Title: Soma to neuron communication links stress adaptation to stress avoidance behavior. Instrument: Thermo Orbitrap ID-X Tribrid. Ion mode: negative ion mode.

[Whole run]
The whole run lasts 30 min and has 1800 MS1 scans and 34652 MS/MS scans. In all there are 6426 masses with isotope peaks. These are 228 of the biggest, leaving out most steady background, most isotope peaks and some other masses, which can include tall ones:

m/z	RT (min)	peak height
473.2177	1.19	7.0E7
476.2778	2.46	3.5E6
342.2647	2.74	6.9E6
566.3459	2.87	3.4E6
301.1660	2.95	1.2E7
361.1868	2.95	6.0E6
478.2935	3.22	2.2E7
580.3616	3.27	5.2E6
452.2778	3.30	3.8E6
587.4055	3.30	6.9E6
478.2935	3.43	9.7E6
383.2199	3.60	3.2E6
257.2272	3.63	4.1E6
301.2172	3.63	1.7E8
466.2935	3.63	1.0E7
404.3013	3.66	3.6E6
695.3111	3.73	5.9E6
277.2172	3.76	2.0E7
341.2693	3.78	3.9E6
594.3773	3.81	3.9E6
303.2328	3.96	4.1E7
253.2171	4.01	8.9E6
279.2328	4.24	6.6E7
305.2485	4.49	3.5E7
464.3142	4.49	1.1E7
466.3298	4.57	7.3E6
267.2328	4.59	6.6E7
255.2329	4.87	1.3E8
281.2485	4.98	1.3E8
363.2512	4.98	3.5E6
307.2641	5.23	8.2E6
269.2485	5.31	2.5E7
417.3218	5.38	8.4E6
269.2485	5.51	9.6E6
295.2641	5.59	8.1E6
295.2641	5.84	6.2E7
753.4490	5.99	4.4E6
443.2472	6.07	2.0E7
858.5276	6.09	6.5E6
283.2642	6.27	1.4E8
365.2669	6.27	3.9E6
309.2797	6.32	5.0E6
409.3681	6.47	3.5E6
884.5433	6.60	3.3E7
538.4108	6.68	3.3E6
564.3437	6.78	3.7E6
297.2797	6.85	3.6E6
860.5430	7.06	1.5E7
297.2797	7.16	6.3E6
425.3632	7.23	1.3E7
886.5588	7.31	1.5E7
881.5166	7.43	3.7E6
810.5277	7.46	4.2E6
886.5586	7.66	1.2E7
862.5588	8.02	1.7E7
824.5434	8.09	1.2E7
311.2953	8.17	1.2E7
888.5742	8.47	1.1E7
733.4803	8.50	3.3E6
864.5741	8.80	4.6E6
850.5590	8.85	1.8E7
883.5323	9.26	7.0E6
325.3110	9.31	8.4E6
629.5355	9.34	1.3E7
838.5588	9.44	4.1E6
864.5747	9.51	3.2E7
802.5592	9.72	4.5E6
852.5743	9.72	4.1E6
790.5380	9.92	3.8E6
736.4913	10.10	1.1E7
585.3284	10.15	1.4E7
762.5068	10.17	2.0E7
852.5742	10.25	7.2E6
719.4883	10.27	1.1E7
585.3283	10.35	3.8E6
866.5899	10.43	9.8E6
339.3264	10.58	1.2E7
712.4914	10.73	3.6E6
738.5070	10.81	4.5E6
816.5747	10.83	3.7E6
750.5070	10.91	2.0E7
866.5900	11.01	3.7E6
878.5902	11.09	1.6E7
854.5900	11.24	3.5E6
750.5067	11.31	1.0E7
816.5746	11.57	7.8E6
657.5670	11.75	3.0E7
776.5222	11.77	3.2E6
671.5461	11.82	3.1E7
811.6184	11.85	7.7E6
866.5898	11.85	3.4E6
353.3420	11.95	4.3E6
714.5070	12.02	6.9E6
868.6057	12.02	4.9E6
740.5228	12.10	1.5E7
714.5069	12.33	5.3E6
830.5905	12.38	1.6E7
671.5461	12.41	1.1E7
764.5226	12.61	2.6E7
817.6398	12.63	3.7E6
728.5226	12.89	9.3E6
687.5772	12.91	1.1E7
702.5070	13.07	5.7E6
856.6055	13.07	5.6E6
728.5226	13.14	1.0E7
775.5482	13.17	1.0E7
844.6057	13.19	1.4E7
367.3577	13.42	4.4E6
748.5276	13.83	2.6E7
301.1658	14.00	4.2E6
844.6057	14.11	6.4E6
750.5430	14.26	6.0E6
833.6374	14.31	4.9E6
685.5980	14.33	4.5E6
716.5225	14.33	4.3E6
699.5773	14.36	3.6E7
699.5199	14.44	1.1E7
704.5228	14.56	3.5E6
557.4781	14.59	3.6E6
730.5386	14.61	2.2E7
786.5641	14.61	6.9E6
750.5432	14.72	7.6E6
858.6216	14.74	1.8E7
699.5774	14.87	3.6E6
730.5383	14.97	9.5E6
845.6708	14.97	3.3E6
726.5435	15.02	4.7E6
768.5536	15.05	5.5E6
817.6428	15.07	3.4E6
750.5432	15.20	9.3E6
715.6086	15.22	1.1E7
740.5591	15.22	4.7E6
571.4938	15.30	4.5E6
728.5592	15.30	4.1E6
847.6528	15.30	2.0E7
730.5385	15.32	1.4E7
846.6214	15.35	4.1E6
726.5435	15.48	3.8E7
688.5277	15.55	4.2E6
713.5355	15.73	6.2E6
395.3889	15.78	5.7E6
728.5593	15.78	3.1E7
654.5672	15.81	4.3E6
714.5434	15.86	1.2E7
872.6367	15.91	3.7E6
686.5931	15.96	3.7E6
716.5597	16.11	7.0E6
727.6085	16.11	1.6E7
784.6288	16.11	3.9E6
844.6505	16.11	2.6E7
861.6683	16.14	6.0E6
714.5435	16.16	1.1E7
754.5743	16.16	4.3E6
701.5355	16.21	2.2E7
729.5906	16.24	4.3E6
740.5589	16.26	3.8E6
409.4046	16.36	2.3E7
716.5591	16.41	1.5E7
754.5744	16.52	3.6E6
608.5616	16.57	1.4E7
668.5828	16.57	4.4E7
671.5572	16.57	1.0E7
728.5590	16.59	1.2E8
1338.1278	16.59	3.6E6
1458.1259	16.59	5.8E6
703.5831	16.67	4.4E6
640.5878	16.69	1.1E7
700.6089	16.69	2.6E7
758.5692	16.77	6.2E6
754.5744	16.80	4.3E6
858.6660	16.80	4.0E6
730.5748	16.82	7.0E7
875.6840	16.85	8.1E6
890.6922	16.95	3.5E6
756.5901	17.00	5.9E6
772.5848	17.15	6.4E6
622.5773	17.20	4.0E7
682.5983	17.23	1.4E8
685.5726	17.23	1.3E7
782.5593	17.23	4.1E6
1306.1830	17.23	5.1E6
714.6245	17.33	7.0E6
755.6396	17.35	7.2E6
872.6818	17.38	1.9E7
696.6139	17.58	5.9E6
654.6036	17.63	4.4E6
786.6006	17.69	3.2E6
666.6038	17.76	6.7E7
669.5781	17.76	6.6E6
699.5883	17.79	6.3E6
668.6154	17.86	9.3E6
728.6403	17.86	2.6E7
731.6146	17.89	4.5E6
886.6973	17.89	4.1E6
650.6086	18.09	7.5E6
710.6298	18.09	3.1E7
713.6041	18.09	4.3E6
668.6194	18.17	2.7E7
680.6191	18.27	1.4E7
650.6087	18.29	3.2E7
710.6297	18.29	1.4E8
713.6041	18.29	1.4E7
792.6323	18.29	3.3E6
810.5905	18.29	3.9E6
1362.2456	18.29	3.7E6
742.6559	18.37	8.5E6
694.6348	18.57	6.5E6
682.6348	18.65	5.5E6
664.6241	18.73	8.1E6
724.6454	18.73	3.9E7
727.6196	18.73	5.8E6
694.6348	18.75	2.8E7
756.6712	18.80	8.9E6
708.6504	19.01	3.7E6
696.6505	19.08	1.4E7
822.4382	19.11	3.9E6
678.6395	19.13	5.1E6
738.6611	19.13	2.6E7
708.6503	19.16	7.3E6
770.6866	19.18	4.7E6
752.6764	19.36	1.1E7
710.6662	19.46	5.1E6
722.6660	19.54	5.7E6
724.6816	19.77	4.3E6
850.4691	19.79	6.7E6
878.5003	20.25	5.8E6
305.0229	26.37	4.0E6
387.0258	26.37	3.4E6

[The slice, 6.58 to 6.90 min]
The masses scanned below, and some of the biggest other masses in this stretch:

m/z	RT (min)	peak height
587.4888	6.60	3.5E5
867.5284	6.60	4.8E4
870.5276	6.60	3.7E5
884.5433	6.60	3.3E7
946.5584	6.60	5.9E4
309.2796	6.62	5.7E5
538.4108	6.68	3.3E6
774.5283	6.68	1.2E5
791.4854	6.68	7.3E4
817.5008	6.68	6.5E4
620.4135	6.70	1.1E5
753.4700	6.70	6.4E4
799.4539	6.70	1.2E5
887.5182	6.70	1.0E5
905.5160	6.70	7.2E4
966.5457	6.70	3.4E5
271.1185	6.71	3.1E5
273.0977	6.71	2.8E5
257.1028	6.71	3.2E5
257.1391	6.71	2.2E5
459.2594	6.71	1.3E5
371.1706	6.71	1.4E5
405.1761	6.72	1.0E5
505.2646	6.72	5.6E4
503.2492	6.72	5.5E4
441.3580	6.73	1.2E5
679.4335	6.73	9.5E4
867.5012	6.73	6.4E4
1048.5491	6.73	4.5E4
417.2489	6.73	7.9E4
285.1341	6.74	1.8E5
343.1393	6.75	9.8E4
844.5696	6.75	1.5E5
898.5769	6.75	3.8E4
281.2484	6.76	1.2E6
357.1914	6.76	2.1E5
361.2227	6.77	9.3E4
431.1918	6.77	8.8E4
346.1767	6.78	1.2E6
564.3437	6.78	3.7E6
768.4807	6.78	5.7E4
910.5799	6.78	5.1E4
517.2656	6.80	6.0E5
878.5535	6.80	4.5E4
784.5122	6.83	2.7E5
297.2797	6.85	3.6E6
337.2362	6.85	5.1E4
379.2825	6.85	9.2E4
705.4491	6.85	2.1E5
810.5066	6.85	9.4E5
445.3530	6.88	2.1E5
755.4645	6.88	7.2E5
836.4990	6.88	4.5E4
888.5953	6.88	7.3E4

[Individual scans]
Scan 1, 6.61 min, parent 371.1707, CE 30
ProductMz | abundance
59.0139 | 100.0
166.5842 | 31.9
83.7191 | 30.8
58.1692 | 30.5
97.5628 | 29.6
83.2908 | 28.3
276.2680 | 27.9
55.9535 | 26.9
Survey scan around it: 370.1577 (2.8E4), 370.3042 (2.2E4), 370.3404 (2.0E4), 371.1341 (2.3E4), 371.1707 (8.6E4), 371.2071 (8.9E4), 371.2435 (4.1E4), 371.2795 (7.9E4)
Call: Ion formula probably C18H27O8-. Much of the strong signal is not assigned to this ion. The spectrum may be mixed.

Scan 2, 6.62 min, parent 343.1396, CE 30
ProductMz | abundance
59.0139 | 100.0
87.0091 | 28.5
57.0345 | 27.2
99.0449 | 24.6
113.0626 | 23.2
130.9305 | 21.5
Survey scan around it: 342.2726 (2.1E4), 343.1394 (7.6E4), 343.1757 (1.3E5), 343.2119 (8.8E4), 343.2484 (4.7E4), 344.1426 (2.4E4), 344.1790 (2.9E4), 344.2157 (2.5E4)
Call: Ion formula C16H23O8-; adduct and structure open. (p = 0.97).
Annotated peaks:
- 57.0345 C3H5O-
- 59.0139 C2H3O2-
- 87.0091 C3H3O3-
- 99.0449 C5H7O2-

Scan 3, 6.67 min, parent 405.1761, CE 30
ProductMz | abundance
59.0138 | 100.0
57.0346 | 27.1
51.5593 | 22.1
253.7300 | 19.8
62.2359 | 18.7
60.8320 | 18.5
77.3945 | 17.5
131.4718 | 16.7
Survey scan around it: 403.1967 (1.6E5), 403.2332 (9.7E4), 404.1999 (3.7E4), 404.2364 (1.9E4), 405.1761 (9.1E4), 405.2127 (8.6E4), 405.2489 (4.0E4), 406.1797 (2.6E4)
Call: Ion formula probably C18H29O10-. (p = 0.90) The spectrum may be mixed.
Annotated peaks:
- 57.0346 C3H5O-
- 59.0138 C2H3O2-

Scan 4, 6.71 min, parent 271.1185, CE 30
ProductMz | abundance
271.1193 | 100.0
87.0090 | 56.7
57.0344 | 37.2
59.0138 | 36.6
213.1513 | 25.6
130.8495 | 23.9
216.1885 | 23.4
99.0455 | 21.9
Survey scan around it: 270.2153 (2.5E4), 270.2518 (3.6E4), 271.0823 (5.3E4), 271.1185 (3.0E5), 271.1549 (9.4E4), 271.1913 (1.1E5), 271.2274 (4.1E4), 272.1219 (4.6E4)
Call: Ion formula C13H19O6-; adduct and structure open. (p = 0.99).
Annotated peaks:
- 57.0344 C3H5O-
- 59.0138 C2H3O2-
- 87.0090 C3H3O3-
- 99.0455 C5H7O2-
- 271.1193 precursor

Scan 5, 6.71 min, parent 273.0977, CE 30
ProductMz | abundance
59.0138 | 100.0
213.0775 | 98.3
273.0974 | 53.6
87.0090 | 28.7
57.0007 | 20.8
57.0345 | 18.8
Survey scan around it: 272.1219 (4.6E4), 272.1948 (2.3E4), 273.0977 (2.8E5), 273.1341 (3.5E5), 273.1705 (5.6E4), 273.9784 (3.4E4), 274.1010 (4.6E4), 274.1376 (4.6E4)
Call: Ion formula C12H17O7-; adduct and structure open. (p = 0.99).
Annotated peaks:
- 57.0345 C3H5O-
- 59.0138 C2H3O2-
- 87.0090 C3H3O3-
- 213.0775 C10H13O5-
- 273.0974 precursor

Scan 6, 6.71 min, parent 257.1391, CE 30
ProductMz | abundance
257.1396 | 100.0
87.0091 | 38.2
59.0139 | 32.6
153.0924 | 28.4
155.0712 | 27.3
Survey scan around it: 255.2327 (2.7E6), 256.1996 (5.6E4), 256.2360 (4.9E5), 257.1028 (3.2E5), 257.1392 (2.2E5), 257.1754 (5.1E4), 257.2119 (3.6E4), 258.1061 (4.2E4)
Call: Ion formula C13H21O5-; adduct and structure open. (p = 0.96).
Annotated peaks:
- 59.0139 C2H3O2-
- 87.0091 C3H3O3-
- 153.0924 C9H13O2-
- 155.0712 C8H11O3-
- 257.1396 precursor

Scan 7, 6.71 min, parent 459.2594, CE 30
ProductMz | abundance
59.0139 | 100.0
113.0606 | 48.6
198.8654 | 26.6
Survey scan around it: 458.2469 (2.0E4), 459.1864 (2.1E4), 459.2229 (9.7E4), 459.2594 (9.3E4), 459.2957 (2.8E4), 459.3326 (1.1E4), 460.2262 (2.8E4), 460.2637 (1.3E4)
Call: Ion formula probably C23H39O9-. (p = 0.51) The spectrum may be mixed.
Annotated peaks:
- 59.0139 C2H3O2-
- 113.0606 C6H9O2-

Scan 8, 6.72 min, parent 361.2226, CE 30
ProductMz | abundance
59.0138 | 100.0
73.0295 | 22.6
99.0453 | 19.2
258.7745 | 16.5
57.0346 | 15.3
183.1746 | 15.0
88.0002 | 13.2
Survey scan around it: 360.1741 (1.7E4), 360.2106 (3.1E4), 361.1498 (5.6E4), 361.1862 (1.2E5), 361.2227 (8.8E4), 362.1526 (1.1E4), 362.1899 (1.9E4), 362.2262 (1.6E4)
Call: Ion formula C18H33O7-; adduct and structure open. (p = 0.99).
Annotated peaks:
- 57.0346 C3H5O-
- 59.0138 C2H3O2-
- 73.0295 C3H5O2-
- 99.0453 C5H7O2-
- 183.1746 C12H23O-

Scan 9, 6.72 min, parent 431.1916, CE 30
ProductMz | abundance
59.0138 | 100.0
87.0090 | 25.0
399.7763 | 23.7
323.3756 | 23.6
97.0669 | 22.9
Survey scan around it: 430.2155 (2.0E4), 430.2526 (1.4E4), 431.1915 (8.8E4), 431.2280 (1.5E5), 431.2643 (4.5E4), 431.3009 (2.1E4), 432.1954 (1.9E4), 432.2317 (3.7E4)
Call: Ion formula C20H31O10-; adduct and structure open. (p = 0.96).
Annotated peaks:
- 59.0138 C2H3O2-
- 87.0090 C3H3O3-

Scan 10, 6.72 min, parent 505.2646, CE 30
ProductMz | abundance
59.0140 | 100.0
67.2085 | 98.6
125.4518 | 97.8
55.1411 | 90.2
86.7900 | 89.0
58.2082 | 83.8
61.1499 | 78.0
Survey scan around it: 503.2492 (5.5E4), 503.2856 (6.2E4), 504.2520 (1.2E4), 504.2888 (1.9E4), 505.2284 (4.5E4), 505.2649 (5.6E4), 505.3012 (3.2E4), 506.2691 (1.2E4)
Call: Ion formula C24H41O11-; adduct and structure open. This ion alone may not settle the call. Much of the strong signal is not assigned to this ion. The spectrum may be mixed.

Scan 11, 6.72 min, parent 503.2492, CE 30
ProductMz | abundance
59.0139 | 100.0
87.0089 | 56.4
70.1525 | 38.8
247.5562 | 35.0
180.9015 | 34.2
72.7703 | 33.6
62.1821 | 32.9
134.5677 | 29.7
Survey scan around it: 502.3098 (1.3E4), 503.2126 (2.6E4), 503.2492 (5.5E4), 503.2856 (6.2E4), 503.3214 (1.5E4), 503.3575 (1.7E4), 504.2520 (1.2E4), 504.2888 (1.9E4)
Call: Ion formula probably C24H39O11-. This ion alone may not settle the call. Much of the strong signal is not assigned to this ion. The spectrum may be mixed.

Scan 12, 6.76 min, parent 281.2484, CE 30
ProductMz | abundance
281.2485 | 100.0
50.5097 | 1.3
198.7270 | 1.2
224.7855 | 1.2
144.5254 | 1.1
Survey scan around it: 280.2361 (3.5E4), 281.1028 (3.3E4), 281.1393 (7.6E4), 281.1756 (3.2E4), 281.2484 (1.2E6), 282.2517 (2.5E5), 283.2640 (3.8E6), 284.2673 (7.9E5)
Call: Ion formula C18H33O2-; adduct and structure open. This scan alone may not settle the call.

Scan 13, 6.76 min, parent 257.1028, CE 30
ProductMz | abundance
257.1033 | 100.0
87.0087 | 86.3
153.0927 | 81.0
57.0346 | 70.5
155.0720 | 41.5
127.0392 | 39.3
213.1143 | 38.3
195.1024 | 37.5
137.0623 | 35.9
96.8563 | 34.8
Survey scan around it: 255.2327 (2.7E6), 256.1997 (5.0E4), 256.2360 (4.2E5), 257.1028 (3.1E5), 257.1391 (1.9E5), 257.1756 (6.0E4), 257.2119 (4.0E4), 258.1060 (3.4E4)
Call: Ion formula C12H17O6-; adduct and structure open. (p = 0.99).
Annotated peaks:
- 57.0346 C3H5O-
- 87.0087 C3H3O3-
- 127.0392 C6H7O3-
- 153.0927 C9H13O2-
- 155.0720 C8H11O3-
- 195.1024 C11H15O3-
- 257.1033 precursor

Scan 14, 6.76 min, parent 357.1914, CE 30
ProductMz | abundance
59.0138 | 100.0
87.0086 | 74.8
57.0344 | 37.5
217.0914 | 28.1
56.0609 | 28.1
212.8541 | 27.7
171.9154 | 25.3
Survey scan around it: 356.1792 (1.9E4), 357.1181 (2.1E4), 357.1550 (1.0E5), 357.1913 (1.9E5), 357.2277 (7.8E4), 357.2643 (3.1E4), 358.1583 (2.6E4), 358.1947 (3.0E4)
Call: Ion formula C18H29O7-; adduct and structure open. (p = 0.99).
Annotated peaks:
- 57.0344 C3H5O-
- 59.0138 C2H3O2-
- 87.0086 C3H3O3-

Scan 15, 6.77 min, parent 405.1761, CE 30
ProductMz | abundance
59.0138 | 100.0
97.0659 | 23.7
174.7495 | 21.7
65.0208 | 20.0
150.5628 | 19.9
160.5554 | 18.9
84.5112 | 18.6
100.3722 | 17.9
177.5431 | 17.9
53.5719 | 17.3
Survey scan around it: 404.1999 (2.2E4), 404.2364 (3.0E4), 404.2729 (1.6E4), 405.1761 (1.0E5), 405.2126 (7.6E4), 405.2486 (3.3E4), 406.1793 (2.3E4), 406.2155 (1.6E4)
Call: Ion formula probably C18H29O10-. Much of the strong signal is not assigned to this ion. The spectrum may be mixed.

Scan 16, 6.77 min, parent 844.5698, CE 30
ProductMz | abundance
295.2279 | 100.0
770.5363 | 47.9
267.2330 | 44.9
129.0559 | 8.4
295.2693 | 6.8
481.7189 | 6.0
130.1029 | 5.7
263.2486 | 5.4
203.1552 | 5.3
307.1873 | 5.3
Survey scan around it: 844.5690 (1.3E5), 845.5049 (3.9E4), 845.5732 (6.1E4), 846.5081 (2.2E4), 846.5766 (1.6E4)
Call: Ion C45H83NO11P-, likely [M+CH3COO]- of C43H80NO9P; structure open. (p = 0.76). Class: Glycerophospholipids.
Annotated peaks:
- 129.0559 C6H9O3-
- 267.2330 C17H31O2-
- 295.2279 C18H31O3-

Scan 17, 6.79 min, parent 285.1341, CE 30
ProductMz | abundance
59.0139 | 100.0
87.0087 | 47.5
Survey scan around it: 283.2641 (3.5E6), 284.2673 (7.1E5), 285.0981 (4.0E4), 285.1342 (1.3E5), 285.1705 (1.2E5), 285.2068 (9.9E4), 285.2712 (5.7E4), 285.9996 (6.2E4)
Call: Ion formula C14H21O6-; adduct and structure open. (p = 0.98).
Annotated peaks:
- 59.0139 C2H3O2-
- 87.0087 C3H3O3-

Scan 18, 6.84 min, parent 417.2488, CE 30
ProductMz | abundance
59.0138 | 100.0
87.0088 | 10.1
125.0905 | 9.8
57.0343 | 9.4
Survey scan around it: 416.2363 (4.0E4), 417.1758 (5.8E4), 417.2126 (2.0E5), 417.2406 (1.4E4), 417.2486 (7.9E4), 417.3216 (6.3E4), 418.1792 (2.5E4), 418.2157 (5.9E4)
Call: Ion formula C21H37O8-; adduct and structure open. (p = 0.96).
Annotated peaks:
- 57.0343 C3H5O-
- 59.0138 C2H3O2-
- 87.0088 C3H3O3-

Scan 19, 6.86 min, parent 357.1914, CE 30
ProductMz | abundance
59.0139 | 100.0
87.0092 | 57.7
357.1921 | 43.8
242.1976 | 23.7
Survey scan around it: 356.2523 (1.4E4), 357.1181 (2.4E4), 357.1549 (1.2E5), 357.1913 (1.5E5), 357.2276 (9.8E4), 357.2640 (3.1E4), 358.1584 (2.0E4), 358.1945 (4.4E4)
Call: Ion formula C18H29O7-; adduct and structure open. (p = 0.93).
Annotated peaks:
- 59.0139 C2H3O2-
- 87.0092 C3H3O3-
- 357.1921 precursor

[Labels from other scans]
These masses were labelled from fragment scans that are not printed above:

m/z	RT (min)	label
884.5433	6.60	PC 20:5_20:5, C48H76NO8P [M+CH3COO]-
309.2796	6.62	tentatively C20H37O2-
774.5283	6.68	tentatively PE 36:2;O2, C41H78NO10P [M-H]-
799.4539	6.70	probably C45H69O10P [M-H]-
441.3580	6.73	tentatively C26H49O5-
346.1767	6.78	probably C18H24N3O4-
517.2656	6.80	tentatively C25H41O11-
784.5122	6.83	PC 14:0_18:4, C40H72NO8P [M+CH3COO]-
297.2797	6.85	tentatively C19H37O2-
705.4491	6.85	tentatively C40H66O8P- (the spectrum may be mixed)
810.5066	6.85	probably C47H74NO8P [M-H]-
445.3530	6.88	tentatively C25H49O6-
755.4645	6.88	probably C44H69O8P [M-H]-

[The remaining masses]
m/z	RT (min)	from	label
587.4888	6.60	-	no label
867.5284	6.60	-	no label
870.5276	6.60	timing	probably [M+HCOO]- of the molecule that gives 884.5433 (PC 20:5_20:5)
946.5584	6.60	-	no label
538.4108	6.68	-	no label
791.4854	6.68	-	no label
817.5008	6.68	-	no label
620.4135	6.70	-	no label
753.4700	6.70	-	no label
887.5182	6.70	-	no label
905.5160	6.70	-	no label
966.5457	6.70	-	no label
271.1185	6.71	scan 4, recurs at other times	C13H19O6- (perhaps background, or a peak's tail)
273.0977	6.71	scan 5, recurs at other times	C12H17O7- (perhaps background, or a peak's tail)
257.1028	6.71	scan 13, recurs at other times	C12H17O6- (perhaps background, or a peak's tail)
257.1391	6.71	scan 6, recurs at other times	C13H21O5- (perhaps background, or a peak's tail)
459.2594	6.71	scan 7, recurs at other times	tentatively C23H39O9- (the spectrum may be mixed) (perhaps background, or a peak's tail)
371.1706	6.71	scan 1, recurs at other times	tentatively C18H27O8- (the spectrum may be mixed) (perhaps background, or a peak's tail)
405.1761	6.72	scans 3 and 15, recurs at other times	tentatively C18H29O10- (the spectrum may be mixed) (perhaps background, or a peak's tail)
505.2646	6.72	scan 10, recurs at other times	probably C24H41O11- (the spectrum may be mixed) (perhaps background, or a peak's tail)
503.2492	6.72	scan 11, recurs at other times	tentatively C24H39O11- (the spectrum may be mixed) (perhaps background, or a peak's tail)
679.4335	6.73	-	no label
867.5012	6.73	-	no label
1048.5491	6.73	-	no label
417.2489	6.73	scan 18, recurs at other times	C21H37O8- (perhaps background, or a peak's tail)
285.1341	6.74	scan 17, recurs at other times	C14H21O6- (perhaps background, or a peak's tail)
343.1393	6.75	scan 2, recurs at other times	C16H23O8- (perhaps background, or a peak's tail)
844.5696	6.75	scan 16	probably C43H80NO9P [M+CH3COO]-
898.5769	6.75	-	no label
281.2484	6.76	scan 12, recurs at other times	probably C18H33O2- (perhaps background, or a peak's tail)
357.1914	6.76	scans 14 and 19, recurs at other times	C18H29O7- (perhaps background, or a peak's tail)
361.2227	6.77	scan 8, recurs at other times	C18H33O7- (perhaps background, or a peak's tail)
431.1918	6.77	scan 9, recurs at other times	C20H31O10- (perhaps background, or a peak's tail)
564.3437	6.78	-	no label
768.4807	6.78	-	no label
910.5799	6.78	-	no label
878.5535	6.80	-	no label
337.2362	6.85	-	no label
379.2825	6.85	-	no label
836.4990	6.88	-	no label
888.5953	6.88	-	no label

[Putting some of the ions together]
- At 6.60 min, 2 masses probably come from one molecule, PC 20:5_20:5 (C48H76NO8P): 884.5433 [M+CH3COO]- and 870.5276 [M+HCOO]-.